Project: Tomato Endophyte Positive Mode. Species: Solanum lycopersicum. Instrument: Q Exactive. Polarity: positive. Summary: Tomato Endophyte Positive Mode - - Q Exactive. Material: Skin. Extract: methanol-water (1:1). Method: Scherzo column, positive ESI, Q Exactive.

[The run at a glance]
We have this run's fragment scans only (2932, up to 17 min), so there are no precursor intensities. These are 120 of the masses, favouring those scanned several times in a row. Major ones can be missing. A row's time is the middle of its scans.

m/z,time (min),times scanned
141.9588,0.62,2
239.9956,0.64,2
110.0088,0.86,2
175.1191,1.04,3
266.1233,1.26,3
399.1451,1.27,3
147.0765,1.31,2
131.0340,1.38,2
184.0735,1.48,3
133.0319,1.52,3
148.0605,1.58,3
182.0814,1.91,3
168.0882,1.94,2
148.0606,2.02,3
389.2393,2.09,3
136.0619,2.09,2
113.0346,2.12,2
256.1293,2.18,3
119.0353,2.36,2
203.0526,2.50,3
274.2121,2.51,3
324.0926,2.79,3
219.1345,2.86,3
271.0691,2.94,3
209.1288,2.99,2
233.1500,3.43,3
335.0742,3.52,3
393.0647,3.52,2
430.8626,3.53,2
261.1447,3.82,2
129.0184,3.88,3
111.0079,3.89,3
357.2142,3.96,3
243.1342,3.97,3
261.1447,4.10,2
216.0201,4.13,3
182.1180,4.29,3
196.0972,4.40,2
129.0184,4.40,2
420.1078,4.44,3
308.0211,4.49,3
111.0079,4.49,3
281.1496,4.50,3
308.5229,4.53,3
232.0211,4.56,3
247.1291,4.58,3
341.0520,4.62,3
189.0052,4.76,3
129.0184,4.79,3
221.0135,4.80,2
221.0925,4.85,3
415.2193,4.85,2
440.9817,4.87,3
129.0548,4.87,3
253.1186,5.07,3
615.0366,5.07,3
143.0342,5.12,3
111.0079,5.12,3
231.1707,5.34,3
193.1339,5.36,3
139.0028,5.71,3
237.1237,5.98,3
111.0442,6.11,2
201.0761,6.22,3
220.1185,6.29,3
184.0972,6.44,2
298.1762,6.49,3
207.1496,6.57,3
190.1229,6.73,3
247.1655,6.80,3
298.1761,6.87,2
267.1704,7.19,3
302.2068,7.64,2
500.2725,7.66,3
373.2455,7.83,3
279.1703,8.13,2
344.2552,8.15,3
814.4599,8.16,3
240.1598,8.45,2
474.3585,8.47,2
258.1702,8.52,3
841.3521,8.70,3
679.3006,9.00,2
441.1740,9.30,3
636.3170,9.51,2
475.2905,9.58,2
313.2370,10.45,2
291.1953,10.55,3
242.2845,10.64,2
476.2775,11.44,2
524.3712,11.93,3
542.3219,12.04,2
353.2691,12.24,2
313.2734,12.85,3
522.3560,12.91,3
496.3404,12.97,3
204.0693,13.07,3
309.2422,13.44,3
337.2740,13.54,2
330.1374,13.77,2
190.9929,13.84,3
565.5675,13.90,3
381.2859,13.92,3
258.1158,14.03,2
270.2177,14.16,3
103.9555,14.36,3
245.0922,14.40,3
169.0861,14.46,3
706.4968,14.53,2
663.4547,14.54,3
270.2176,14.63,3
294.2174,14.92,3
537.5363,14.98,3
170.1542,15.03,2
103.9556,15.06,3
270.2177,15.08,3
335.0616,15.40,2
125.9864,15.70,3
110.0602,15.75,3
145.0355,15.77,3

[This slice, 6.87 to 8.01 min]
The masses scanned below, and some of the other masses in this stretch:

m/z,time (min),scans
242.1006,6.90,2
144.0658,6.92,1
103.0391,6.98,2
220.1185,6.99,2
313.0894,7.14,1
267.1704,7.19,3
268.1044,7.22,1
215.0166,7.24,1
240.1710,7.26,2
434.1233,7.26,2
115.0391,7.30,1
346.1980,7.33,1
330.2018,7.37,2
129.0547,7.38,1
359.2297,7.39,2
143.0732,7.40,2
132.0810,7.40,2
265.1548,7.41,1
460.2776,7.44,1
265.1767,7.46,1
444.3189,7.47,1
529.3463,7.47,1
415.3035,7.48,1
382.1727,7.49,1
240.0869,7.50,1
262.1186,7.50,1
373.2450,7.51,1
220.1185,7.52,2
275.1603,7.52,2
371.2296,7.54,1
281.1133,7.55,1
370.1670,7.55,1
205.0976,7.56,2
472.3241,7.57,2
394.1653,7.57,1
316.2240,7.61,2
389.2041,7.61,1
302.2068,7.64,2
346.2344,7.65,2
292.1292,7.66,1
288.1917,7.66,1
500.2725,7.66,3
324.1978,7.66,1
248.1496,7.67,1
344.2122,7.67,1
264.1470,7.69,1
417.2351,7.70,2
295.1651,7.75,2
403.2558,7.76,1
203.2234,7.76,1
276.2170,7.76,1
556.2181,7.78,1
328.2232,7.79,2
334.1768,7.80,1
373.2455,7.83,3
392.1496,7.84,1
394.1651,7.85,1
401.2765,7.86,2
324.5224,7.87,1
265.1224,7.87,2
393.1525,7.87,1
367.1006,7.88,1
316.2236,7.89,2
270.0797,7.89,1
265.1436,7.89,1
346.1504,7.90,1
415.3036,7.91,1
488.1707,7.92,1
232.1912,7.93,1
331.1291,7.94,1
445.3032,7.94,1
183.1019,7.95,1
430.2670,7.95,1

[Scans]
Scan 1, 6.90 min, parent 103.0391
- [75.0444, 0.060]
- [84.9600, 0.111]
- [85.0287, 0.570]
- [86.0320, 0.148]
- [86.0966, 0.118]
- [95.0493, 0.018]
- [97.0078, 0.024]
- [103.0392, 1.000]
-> Mass differences fit H2O to 85.0287, CO to 75.0444. Small ions: 85.0287 C4H5O2+, 75.0444 C3H7O2+.

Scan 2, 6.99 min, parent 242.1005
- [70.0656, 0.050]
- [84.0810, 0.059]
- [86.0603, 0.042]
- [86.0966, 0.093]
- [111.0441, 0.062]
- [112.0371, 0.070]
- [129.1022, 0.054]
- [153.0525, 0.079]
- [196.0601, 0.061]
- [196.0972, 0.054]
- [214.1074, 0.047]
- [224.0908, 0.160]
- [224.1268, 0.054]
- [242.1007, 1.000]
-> Ion formula C9H17NNaO5+; adduct and structure open.
Assigned peaks:
70.0656: C4H8N+ loss of C5H9NaO5
84.0810: C5H10N+ loss of C4H7NaO5
86.0603: C4H8NO+ loss of C5H9NaO4
86.0966: C5H12N+ loss of C4H5NaO5
111.0441: C6H7O2+
112.0371: C3H7NNaO2+ loss of C6H10O3
153.0525: C6H10NaO3+ loss of C3H7NO2
242.1007: C9H17NNaO5+ (precursor)

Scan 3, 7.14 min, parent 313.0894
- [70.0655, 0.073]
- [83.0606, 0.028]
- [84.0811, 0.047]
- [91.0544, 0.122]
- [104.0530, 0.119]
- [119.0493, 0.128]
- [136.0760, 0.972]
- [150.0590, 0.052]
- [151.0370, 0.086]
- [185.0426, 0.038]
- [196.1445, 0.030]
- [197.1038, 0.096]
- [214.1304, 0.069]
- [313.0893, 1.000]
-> Ion formula probably C12H18NaO8+. This ion alone may not settle the call.

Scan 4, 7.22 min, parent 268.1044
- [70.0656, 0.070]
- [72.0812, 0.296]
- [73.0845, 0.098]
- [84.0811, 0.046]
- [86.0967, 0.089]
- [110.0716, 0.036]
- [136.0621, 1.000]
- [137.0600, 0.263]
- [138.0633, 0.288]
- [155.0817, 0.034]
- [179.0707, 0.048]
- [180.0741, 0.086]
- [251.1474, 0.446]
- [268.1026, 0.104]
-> Ion formula probably C10H14N5O4+.
Assigned peaks:
70.0656: C4H8N+ loss of C6H6N4O4
72.0812: C4H10N+ loss of C6H4N4O4
84.0811: C5H10N+ loss of C5H4N4O4
136.0621: C5H6N5+ loss of C5H8O4
268.1026: C10H14N5O4+ (precursor)
Structure candidates for C10H13N5O4 [M+H]+, most likely first:
2-(hydroxymethyl)-5-(2-imino-1H-purin-9-yl)oxolane-3,4-diol, N=c1nc2c(c[nH]1)ncn2C1OC(CO)C(O)C1O: 0.07
Adenosine, Nc1ncnc2c1ncn2C1OC(CO)C(O)C1O: 0.05
something else: 0.88

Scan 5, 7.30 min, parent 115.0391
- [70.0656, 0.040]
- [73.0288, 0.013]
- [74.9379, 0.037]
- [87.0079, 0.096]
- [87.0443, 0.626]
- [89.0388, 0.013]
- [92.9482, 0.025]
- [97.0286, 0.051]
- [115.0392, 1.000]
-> Likely formula C5H6O3 ([M+H]+, ion C5H7O3+).
Assigned peaks:
87.0079: C3H3O3+ loss of C2H4
87.0443: C4H7O2+ loss of CO
97.0286: C5H5O2+ loss of H2O
115.0392: C5H7O3+ (precursor)
Structure candidates for C5H6O3 [M+H]+, most likely first:
2,3-dihydro-1,4-dioxepin-5-one, O=C1C=COCCO1: 0.10
2H-pyran-4,5-diol, OC1=CCOC=C1O: 0.03
something else: 0.87

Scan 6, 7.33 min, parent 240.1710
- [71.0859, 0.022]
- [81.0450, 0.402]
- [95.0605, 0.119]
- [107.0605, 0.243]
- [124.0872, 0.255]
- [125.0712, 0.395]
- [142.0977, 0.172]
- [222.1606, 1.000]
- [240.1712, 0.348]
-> Likely CCCCCC(=O)NC(CO)Cc1cnc[nH]1 (C12H21N3O2, [M+H]+).
Assigned peaks:
81.0450: C4H5N2+ (*Cc1cnc[nH]1)
95.0605: C5H7N2+ loss of C7H15NO2
107.0605: C6H7N2+ loss of C6H15NO2
124.0872: C6H10N3+ loss of C6H12O2
125.0712: C6H9N2O+ (*C(CO)Cc1cnc[nH]1)
142.0977: C6H12N3O+ (*NC(CO)Cc1cnc[nH]1)
222.1606: C12H20N3O+ loss of H2O
240.1712: C12H22N3O2+ (precursor)
Structure candidates for C12H21N3O2 [M+H]+, most likely first:
CCCCCC(=O)NC(CO)Cc1cnc[nH]1: 0.73
something else: 0.27

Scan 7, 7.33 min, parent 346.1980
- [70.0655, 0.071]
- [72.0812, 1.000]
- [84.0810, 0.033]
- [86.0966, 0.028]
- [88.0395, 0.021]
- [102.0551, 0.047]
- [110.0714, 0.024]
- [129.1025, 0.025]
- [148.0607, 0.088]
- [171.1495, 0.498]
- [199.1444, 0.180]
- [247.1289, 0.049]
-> [M+H]+ of C15H27N3O6; a weak lead is Val-Val-Glu, CC(C)C(N)C(=O)NC(C(=O)NC(CCC(=O)O)C(=O)O)C(C)C or something close to it.
Assigned peaks:
70.0655: C4H8N+
72.0812: C4H10N+
102.0551: C4H8NO2+
148.0607: C5H10NO4+ loss of C10H18N2O2
171.1495: C9H19N2O+ loss of C6H9NO5
199.1444: C10H19N2O2+ loss of C5H9NO4
247.1289: C10H19N2O5+ loss of C5H9NO
Structure candidates for C15H27N3O6 [M+H]+, most likely first:
Val-Val-Glu, CC(C)C(N)C(=O)NC(C(=O)NC(CCC(=O)O)C(=O)O)C(C)C: 0.38
something else: 0.62

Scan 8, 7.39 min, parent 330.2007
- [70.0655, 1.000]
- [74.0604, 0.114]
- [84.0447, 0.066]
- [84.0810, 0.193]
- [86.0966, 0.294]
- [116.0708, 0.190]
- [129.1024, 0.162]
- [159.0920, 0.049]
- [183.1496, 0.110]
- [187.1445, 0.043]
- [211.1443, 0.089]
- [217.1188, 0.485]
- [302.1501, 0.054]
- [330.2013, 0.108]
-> Likely formula C15H27N3O5 ([M+H]+, ion C15H28N3O5+).
Assigned peaks:
70.0655: C4H8N+
74.0604: C3H8NO+
84.0447: C4H6NO+
84.0810: C5H10N+
86.0966: C5H12N+
116.0708: C5H10NO2+
129.1024: C6H13N2O+
159.0920: C10H11N2+
183.1496: C10H19N2O+ loss of C5H9NO4
187.1445: C9H19N2O2+ loss of C6H9NO3
211.1443: C11H19N2O2+ loss of C4H9NO3
217.1188: C9H17N2O4+ loss of C6H11NO
330.2013: C15H28N3O5+ (precursor)
Structure candidates for C15H27N3O5 [M+H]+, most likely first:
Ile-Pro-Thr, CCC(C)C(N)C(=O)N1CCCC1C(=O)NC(C(=O)O)C(C)O: 0.07
Leu-Pro-Thr, CC(C)CC(N)C(=O)N1CCCC1C(=O)NC(C(=O)O)C(C)O: 0.03
something else: 0.90

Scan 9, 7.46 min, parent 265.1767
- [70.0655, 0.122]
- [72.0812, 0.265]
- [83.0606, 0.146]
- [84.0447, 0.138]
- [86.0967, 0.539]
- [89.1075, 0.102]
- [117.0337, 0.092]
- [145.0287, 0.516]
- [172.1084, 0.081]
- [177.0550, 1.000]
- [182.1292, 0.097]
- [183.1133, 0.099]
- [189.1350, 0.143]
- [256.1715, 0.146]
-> Small ions: 89.1075 C4H13N2+, 86.0967 C5H12N+, 72.0812 C4H10N+, 70.0655 C4H8N+. Often a marker: 86.0967 (leucine or isoleucine immonium); isomers are possible.

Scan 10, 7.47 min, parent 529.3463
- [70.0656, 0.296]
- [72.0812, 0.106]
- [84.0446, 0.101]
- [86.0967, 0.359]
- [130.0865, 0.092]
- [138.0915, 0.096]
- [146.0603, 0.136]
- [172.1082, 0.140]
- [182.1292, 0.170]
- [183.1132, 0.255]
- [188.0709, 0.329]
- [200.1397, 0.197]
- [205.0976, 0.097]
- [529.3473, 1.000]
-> Likely formula C23H44N8O6 ([M+H]+, ion C23H45N8O6+).
Assigned peaks:
70.0656: C4H8N+
72.0812: C4H10N+
84.0446: C4H6NO+
86.0967: C5H12N+
130.0865: C6H12NO2+
138.0915: C8H12NO+
146.0603: C9H8NO+
172.1082: C7H14N3O2+
182.1292: C9H16N3O+
183.1132: C9H15N2O2+
188.0709: C11H10NO2+
200.1397: C9H18N3O2+
205.0976: C11H13N2O2+
529.3473: C23H45N8O6+ (precursor)

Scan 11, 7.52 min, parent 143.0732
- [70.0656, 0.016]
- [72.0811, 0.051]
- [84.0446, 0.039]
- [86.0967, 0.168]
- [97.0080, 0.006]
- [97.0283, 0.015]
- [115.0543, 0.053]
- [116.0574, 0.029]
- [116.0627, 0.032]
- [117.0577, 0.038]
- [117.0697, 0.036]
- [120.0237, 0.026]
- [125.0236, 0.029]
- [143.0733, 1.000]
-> Mass differences fit HCN to 116.0627. Small ions: 115.0543 C9H7+.

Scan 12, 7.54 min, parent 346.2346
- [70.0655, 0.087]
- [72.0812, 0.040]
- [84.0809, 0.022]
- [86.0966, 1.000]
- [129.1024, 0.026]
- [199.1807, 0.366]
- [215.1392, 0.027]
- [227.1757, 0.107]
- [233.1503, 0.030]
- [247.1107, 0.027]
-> [M+H]+ of C16H31N3O5; a weak lead is Leu-Leu-Thr, CC(C)CC(N)C(=O)NC(CC(C)C)C(=O)NC(C(=O)O)C(C)O or something close to it. Class: Polypeptides.
Assigned peaks:
70.0655: C4H8N+
72.0812: C4H10N+
86.0966: C5H12N+
199.1807: C11H23N2O+ loss of C5H9NO4
227.1757: C12H23N2O2+ loss of C4H9NO3

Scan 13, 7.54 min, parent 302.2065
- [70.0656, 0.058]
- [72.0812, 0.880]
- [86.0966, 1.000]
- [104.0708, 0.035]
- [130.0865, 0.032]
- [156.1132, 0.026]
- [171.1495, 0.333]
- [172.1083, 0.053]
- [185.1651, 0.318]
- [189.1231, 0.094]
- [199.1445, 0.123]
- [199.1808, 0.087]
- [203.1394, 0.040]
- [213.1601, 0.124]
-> [M+H]+ of C14H27N3O4; a weak lead is Ile-Val-Ala, CCC(C)C(N)C(=O)NC(C(=O)NC(C)C(=O)O)C(C)C or something close to it.
Assigned peaks:
70.0656: C4H8N+
72.0812: C4H10N+
86.0966: C5H12N+
171.1495: C9H19N2O+ loss of C5H9NO3
172.1083: C7H14N3O2+ loss of C7H14O2
185.1651: C10H21N2O+ loss of C4H7NO3
189.1231: C8H17N2O3+ loss of C6H11NO
199.1445: C10H19N2O2+ loss of C4H9NO2
199.1808: C11H23N2O+ loss of C3H5NO3
213.1601: C11H21N2O2+ loss of C3H7NO2
Structure candidates for C14H27N3O4 [M+H]+, most likely first:
Ile-Val-Ala, CCC(C)C(N)C(=O)NC(C(=O)NC(C)C(=O)O)C(C)C: 0.14
Val-Ile-Ala, CCC(C)C(NC(=O)C(N)C(C)C)C(=O)NC(C)C(=O)O: 0.04
Leu-Val-Ala, CC(C)CC(N)C(=O)NC(C(=O)NC(C)C(=O)O)C(C)C: 0.03
something else: 0.79

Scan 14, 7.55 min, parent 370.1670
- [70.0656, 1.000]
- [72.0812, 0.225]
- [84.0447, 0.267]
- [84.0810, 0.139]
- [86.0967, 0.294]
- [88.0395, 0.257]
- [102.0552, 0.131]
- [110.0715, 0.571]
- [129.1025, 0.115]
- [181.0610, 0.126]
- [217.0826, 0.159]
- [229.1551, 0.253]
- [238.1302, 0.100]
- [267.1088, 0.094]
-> Small ions: 129.1025 C6H13N2O+, 110.0715 C5H8N3+, 102.0552 C4H8NO2+, 88.0395 C3H6NO2+, 86.0967 C5H12N+, 84.0810 C5H10N+, 84.0447 C4H6NO+, 72.0812 C4H10N+, 70.0656 C4H8N+. Often a marker: 110.0715 (histidine immonium), 86.0967 (leucine or isoleucine immonium), 84.0447 (glutamate or glutamine fragment); isomers are possible.

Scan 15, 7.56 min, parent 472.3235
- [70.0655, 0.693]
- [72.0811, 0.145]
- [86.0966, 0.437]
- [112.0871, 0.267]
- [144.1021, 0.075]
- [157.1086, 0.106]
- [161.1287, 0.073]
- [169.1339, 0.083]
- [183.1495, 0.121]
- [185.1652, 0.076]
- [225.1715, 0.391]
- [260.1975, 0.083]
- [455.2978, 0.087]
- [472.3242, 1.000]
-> Likely formula C21H41N7O5 ([M+H]+, ion C21H42N7O5+).
Assigned peaks:
70.0655: C4H8N+
72.0811: C4H10N+
86.0966: C5H12N+
112.0871: C5H10N3+
144.1021: C7H14NO2+
157.1086: C6H13N4O+
161.1287: C7H17N2O2+
169.1339: C9H17N2O+
183.1495: C10H19N2O+
185.1652: C10H21N2O+
225.1715: C11H21N4O+
260.1975: C12H26N3O3+
455.2978: C21H39N6O5+ loss of NH3
472.3242: C21H42N7O5+ (precursor)

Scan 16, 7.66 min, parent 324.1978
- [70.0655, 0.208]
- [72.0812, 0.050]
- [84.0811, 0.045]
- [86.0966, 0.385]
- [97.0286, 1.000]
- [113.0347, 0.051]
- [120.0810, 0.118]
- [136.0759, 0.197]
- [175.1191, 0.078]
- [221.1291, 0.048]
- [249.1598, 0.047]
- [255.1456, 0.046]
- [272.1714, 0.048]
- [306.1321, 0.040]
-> Small ions: 136.0759 C8H10NO+, 120.0810 C8H10N+, 113.0347 C4H5N2O2+, 97.0286 C5H5O2+, 86.0966 C5H12N+, 72.0812 C4H10N+, 70.0655 C4H8N+. Often a marker: 136.0759 (tyrosine immonium), 86.0966 (leucine or isoleucine immonium), 70.0655 (proline immonium); isomers are possible.

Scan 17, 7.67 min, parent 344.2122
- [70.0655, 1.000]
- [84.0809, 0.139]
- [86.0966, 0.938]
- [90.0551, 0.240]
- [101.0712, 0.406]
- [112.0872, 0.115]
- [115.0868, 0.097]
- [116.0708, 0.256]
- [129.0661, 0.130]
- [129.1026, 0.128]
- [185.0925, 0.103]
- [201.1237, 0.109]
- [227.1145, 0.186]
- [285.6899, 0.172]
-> Small ions: 129.1026 C6H13N2O+, 129.0661 C5H9N2O2+, 116.0708 C5H10NO2+, 115.0868 C5H11N2O+, 112.0872 C5H10N3+, 101.0712 C4H9N2O+, 90.0551 C3H8NO2+, 86.0966 C5H12N+, 84.0809 C5H10N+, 70.0655 C4H8N+. Often a marker: 86.0966 (leucine or isoleucine immonium), 70.0655 (proline immonium); isomers are possible.

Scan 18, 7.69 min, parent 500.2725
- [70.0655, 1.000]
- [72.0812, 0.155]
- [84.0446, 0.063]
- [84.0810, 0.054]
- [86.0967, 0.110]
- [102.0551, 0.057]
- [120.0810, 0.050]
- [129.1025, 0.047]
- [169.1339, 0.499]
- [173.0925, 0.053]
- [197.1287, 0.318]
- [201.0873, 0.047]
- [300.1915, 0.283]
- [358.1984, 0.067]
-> Likely formula C22H37N5O8 ([M+H]+, ion C22H38N5O8+).
Assigned peaks:
70.0655: C4H8N+
72.0812: C4H10N+
84.0446: C4H6NO+
84.0810: C5H10N+
86.0967: C5H12N+
102.0551: C4H8NO2+
120.0810: C8H10N+
129.1025: C6H13N2O+
169.1339: C9H17N2O+
173.0925: C7H13N2O3+
197.1287: C10H17N2O2+
201.0873: C8H13N2O4+
300.1915: C14H26N3O4+
358.1984: C16H28N3O6+ loss of C6H10N2O2

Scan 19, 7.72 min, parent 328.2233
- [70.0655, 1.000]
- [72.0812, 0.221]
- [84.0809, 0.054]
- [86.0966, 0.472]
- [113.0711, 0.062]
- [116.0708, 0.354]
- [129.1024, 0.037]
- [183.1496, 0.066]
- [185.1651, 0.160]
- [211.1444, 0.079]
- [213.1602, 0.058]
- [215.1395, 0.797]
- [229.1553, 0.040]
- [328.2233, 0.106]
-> Likely formula C16H29N3O4 ([M+H]+, ion C16H30N3O4+).
Assigned peaks:
70.0655: C4H8N+
72.0812: C4H10N+
84.0809: C5H10N+
86.0966: C5H12N+
113.0711: C5H9N2O+
116.0708: C5H10NO2+
183.1496: C10H19N2O+ loss of C6H11NO3
185.1651: C10H21N2O+ loss of C6H9NO3
211.1444: C11H19N2O2+ loss of C5H11NO2
213.1602: C11H21N2O2+ loss of C5H9NO2
215.1395: C10H19N2O3+ loss of C6H11NO
229.1553: C11H21N2O3+ loss of C5H9NO
328.2233: C16H30N3O4+ (precursor)
Structure candidates for C16H29N3O4 [M+H]+, most likely first:
Ile-Pro-Val, CCC(C)C(N)C(=O)N1CCCC1C(=O)NC(C(=O)O)C(C)C: 0.28
Leu-Pro-Val, CC(C)CC(N)C(=O)N1CCCC1C(=O)NC(C(=O)O)C(C)C: 0.10
CCC(C)C(NC(=O)C1CCCN1C(=O)C(N)C(C)C)C(=O)O: 0.03
something else: 0.59

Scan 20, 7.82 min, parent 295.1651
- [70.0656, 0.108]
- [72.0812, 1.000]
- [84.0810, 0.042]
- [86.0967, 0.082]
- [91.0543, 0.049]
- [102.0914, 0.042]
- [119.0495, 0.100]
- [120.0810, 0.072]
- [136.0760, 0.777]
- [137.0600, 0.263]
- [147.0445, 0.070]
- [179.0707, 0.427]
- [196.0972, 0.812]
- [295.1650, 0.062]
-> [M+H]+ of C15H22N2O4; a weak lead is COC(=O)C(Cc1ccc(O)cc1)NC(=O)C(N)C(C)C or something close to it. Class: Carboxylic acids and derivatives.
Assigned peaks:
70.0656: C4H8N+
72.0812: C4H10N+
84.0810: C5H10N+
86.0967: C5H12N+
91.0543: C7H7+
102.0914: C5H12NO+ loss of C10H11NO3
119.0495: C8H7O+ loss of C7H16N2O3
120.0810: C8H10N+ loss of C7H13NO4
136.0760: C8H10NO+ loss of C7H13NO3
137.0600: C8H9O2+ loss of C7H14N2O2
147.0445: C9H7O2+ loss of C6H16N2O2
179.0707: C10H11O3+ loss of C5H12N2O
196.0972: C10H14NO3+ loss of C5H9NO
295.1650: C15H23N2O4+ (precursor)

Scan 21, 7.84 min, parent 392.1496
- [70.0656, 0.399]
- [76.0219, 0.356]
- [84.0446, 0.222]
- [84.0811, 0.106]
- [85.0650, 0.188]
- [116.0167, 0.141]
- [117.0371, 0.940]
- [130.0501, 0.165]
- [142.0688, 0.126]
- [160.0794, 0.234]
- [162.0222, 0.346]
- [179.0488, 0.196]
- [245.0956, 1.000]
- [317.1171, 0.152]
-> Likely formula C15H25N3O7S ([M+H]+, ion C15H26N3O7S+).
Assigned peaks:
70.0656: C4H8N+
76.0219: C2H6NS+
84.0446: C4H6NO+
84.0811: C5H10N+
85.0650: C5H9O+
116.0167: C4H6NOS+
117.0371: C5H9OS+
130.0501: C5H8NO3+
142.0688: C7H12NS+
160.0794: C7H14NOS+
162.0222: C5H8NO3S+
245.0956: C10H17N2O3S+ loss of C5H9NO4
317.1171: C13H21N2O5S+ loss of C2H5NO2

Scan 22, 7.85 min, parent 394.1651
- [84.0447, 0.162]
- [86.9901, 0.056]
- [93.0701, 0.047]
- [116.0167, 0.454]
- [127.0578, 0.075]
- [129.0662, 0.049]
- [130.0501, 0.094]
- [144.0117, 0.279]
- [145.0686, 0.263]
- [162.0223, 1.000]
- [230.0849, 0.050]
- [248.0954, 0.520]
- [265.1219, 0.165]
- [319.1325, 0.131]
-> Likely formula C15H27N3O7S ([M+H]+, ion C15H28N3O7S+).
Assigned peaks:
84.0447: C4H6NO+
86.9901: C3H3OS+
93.0701: C7H9+
116.0167: C4H6NOS+
127.0578: C7H11S+
129.0662: C5H9N2O2+
130.0501: C5H8NO3+
144.0117: C5H6NO2S+
145.0686: C7H13OS+
162.0223: C5H8NO3S+
230.0849: C10H16NO3S+ loss of C5H12N2O4
248.0954: C10H18NO4S+ loss of C5H10N2O3
265.1219: C10H21N2O4S+ loss of C5H7NO3
319.1325: C13H23N2O5S+ loss of C2H5NO2
Structure candidates for C15H27N3O7S [M+H]+, most likely first:
NC(CCC(=O)NC(CSCCCCCO)C(=O)NCC(=O)O)C(=O)O: 0.09
CC(C)(CCO)SCC(NC(=O)CCC(N)C(=O)O)C(=O)NCC(=O)O: 0.09
CCCC(O)CSCC(NC(=O)CCC(N)C(=O)O)C(=O)NCC(=O)O: 0.05
something else: 0.77

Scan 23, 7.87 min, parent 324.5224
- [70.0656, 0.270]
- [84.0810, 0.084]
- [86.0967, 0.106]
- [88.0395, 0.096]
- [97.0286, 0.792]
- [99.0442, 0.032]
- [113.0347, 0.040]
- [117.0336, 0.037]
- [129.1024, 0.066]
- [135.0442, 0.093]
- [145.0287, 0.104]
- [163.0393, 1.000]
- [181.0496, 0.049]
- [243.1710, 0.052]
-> Small ions: 97.0286 C5H5O2+, 88.0395 C3H6NO2+, 86.0967 C5H12N+, 84.0810 C5H10N+, 70.0656 C4H8N+. Often a marker: 70.0656 (proline immonium); isomers are possible.

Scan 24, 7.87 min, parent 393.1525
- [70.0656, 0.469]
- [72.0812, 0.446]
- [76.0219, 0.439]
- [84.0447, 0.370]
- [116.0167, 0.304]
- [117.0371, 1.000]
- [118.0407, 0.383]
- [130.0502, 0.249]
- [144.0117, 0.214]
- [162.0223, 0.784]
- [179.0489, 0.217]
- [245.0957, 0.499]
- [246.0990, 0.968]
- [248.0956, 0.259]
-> Small ions: 130.0502 C5H8NO3+, 84.0447 C4H6NO+, 72.0812 C4H10N+, 70.0656 C4H8N+. Often a marker: 84.0447 (glutamate or glutamine fragment), 70.0656 (proline immonium); isomers are possible. Tentative formulas, best first: C16H29N2O5S2+, score 0.16.

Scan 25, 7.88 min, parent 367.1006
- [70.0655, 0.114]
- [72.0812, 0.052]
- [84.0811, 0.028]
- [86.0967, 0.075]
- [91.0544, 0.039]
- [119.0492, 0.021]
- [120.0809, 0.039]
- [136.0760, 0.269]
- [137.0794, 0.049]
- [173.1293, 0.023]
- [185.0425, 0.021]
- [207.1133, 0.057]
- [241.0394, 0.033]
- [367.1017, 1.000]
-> Small ions: 136.0760 C8H10NO+, 120.0809 C8H10N+, 91.0544 C7H7+, 86.0967 C5H12N+, 84.0811 C5H10N+, 72.0812 C4H10N+, 70.0655 C4H8N+. Often a marker: 136.0760 (tyrosine immonium), 86.0967 (leucine or isoleucine immonium), 70.0655 (proline immonium); isomers are possible.

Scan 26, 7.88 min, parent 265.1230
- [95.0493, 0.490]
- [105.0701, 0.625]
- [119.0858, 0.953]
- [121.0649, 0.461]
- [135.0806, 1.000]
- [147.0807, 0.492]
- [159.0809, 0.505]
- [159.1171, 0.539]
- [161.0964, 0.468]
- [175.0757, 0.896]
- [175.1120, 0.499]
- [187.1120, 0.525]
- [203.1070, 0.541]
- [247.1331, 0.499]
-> Tentative formulas, best first: C18H17O2+, score 0.79. If C18H17O2+: peaks explained: 175.0757 C11H11O2+, 161.0964 C11H13O+, 159.0809 C11H11O+, 147.0807 C10H11O+, 135.0806 C9H11O+, 121.0649 C8H9O+, 119.0858 C9H11+, 105.0701 C8H9+, 95.0493 C6H7O+.

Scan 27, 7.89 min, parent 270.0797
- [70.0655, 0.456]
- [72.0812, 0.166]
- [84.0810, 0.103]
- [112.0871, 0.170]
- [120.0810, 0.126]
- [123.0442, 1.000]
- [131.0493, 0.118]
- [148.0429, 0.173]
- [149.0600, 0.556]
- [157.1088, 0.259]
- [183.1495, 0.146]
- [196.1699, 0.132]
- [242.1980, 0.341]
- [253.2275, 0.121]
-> Small ions: 123.0442 C7H7O2+, 120.0810 C8H10N+, 84.0810 C5H10N+, 72.0812 C4H10N+, 70.0655 C4H8N+. Often a marker: 70.0655 (proline immonium); isomers are possible. Tentative formulas, best first: C12H16NO4S+, score 0.14.

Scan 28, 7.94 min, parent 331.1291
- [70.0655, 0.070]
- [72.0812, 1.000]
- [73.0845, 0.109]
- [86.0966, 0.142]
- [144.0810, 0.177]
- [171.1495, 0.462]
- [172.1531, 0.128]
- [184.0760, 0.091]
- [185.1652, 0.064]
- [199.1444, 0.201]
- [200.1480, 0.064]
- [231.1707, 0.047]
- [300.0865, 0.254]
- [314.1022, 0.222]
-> Mass differences fit NH3 to 314.1022, CH5N to 300.0865. Tentative formulas, best first: C17H19N2O5+, score 0.88. The first would be C17H18N2O5 as [M+H]+. If C17H19N2O5+: peaks explained: 314.1022 C17H16NO5+, 300.0865 C16H14NO5+, 184.0760 C12H10NO+, 144.0810 C10H10N+, 86.0966 C5H12N+, 72.0812 C4H10N+, 70.0655 C4H8N+.

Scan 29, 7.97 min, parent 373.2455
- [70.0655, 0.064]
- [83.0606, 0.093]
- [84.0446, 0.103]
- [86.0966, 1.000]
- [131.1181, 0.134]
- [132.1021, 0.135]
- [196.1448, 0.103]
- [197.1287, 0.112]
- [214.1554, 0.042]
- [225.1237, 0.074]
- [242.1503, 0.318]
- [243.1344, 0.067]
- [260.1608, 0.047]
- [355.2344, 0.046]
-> [M+H]+ of C17H32N4O5; a weak lead is Gln-Leu-Ile, CCC(C)C(NC(=O)C(CC(C)C)NC(=O)C(N)CCC(N)=O)C(=O)O or something close to it.
Assigned peaks:
70.0655: C4H8N+
83.0606: C4H7N2+
84.0446: C4H6NO+
86.0966: C5H12N+
131.1181: C6H15N2O+
132.1021: C6H14NO2+
196.1448: C10H18N3O+ loss of C7H15NO4
197.1287: C10H17N2O2+ loss of C7H16N2O3
214.1554: C10H20N3O2+ loss of C7H13NO3
225.1237: C11H17N2O3+ loss of C6H16N2O2
242.1503: C11H20N3O3+ loss of C6H13NO2
243.1344: C11H19N2O4+ loss of C6H14N2O
260.1608: C11H22N3O4+ loss of C6H11NO
355.2344: C17H31N4O4+ loss of H2O

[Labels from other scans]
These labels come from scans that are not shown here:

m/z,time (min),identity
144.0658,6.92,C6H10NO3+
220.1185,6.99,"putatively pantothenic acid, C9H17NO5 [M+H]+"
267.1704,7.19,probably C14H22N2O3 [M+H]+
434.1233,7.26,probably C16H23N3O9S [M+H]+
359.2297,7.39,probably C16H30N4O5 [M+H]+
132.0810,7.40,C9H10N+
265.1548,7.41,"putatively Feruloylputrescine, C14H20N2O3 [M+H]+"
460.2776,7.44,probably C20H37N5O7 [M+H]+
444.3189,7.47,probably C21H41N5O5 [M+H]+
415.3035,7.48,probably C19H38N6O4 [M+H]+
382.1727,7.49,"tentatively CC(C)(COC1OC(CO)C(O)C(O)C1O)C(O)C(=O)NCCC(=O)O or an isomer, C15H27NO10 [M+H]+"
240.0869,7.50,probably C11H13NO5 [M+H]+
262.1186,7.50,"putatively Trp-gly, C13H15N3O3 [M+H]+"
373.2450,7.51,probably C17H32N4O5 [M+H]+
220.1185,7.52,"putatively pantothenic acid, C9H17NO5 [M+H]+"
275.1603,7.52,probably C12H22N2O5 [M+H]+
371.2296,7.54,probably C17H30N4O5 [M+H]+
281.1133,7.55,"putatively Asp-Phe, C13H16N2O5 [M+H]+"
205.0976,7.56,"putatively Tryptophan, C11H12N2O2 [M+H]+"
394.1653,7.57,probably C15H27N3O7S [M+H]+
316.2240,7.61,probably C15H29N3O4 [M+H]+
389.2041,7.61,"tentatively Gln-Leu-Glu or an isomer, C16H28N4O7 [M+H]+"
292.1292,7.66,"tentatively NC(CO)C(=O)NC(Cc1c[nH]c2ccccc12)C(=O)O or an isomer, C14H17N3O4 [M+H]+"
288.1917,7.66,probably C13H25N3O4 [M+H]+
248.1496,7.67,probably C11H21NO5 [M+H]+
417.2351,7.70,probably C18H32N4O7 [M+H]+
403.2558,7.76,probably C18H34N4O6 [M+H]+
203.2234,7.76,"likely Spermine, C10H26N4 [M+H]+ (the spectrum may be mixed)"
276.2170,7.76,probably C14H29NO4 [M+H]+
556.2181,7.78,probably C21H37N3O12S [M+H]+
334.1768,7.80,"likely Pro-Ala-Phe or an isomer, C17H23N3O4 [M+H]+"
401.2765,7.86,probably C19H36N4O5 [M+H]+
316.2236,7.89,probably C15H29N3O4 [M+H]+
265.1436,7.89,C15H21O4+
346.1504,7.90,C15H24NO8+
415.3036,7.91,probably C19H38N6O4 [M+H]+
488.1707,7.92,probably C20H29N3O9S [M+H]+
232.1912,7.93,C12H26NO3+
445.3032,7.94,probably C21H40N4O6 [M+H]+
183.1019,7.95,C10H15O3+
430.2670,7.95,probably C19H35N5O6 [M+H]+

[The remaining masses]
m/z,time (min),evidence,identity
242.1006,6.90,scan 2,C9H17NNaO5+
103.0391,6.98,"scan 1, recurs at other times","unknown (perhaps background, or a peak's tail)"
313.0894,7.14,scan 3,tentatively C12H18NaO8+
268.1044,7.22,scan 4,tentatively C10H14N5O4+
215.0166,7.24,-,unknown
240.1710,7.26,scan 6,"likely CCCCCC(=O)NC(CO)Cc1cnc[nH]1, C12H21N3O2 [M+H]+"
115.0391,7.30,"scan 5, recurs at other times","probably C5H6O3 [M+H]+ (perhaps background, or a peak's tail)"
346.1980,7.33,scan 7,"tentatively Val-Val-Glu or an isomer, C15H27N3O6 [M+H]+"
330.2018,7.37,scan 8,probably C15H27N3O5 [M+H]+
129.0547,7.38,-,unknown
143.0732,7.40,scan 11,unknown
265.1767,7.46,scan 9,unknown
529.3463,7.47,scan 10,probably C23H44N8O6 [M+H]+
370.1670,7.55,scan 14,unknown
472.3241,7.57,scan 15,probably C21H41N7O5 [M+H]+
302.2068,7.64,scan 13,"tentatively Ile-Val-Ala or an isomer, C14H27N3O4 [M+H]+"
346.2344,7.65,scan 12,"tentatively Leu-Leu-Thr or an isomer, C16H31N3O5 [M+H]+"
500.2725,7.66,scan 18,probably C22H37N5O8 [M+H]+
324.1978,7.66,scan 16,unknown
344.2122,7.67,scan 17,unknown
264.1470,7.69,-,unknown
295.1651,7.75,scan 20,"tentatively COC(=O)C(Cc1ccc(O)cc1)NC(=O)C(N)C(C)C or an isomer, C15H22N2O4 [M+H]+"
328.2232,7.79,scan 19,probably C16H29N3O4 [M+H]+
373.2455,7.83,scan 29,"tentatively Gln-Leu-Ile or an isomer, C17H32N4O5 [M+H]+"
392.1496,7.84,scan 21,probably C15H25N3O7S [M+H]+
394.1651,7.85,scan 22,probably C15H27N3O7S [M+H]+
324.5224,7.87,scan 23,unknown
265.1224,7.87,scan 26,unknown
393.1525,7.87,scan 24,unknown
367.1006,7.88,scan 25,unknown
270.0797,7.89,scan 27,unknown
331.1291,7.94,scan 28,unknown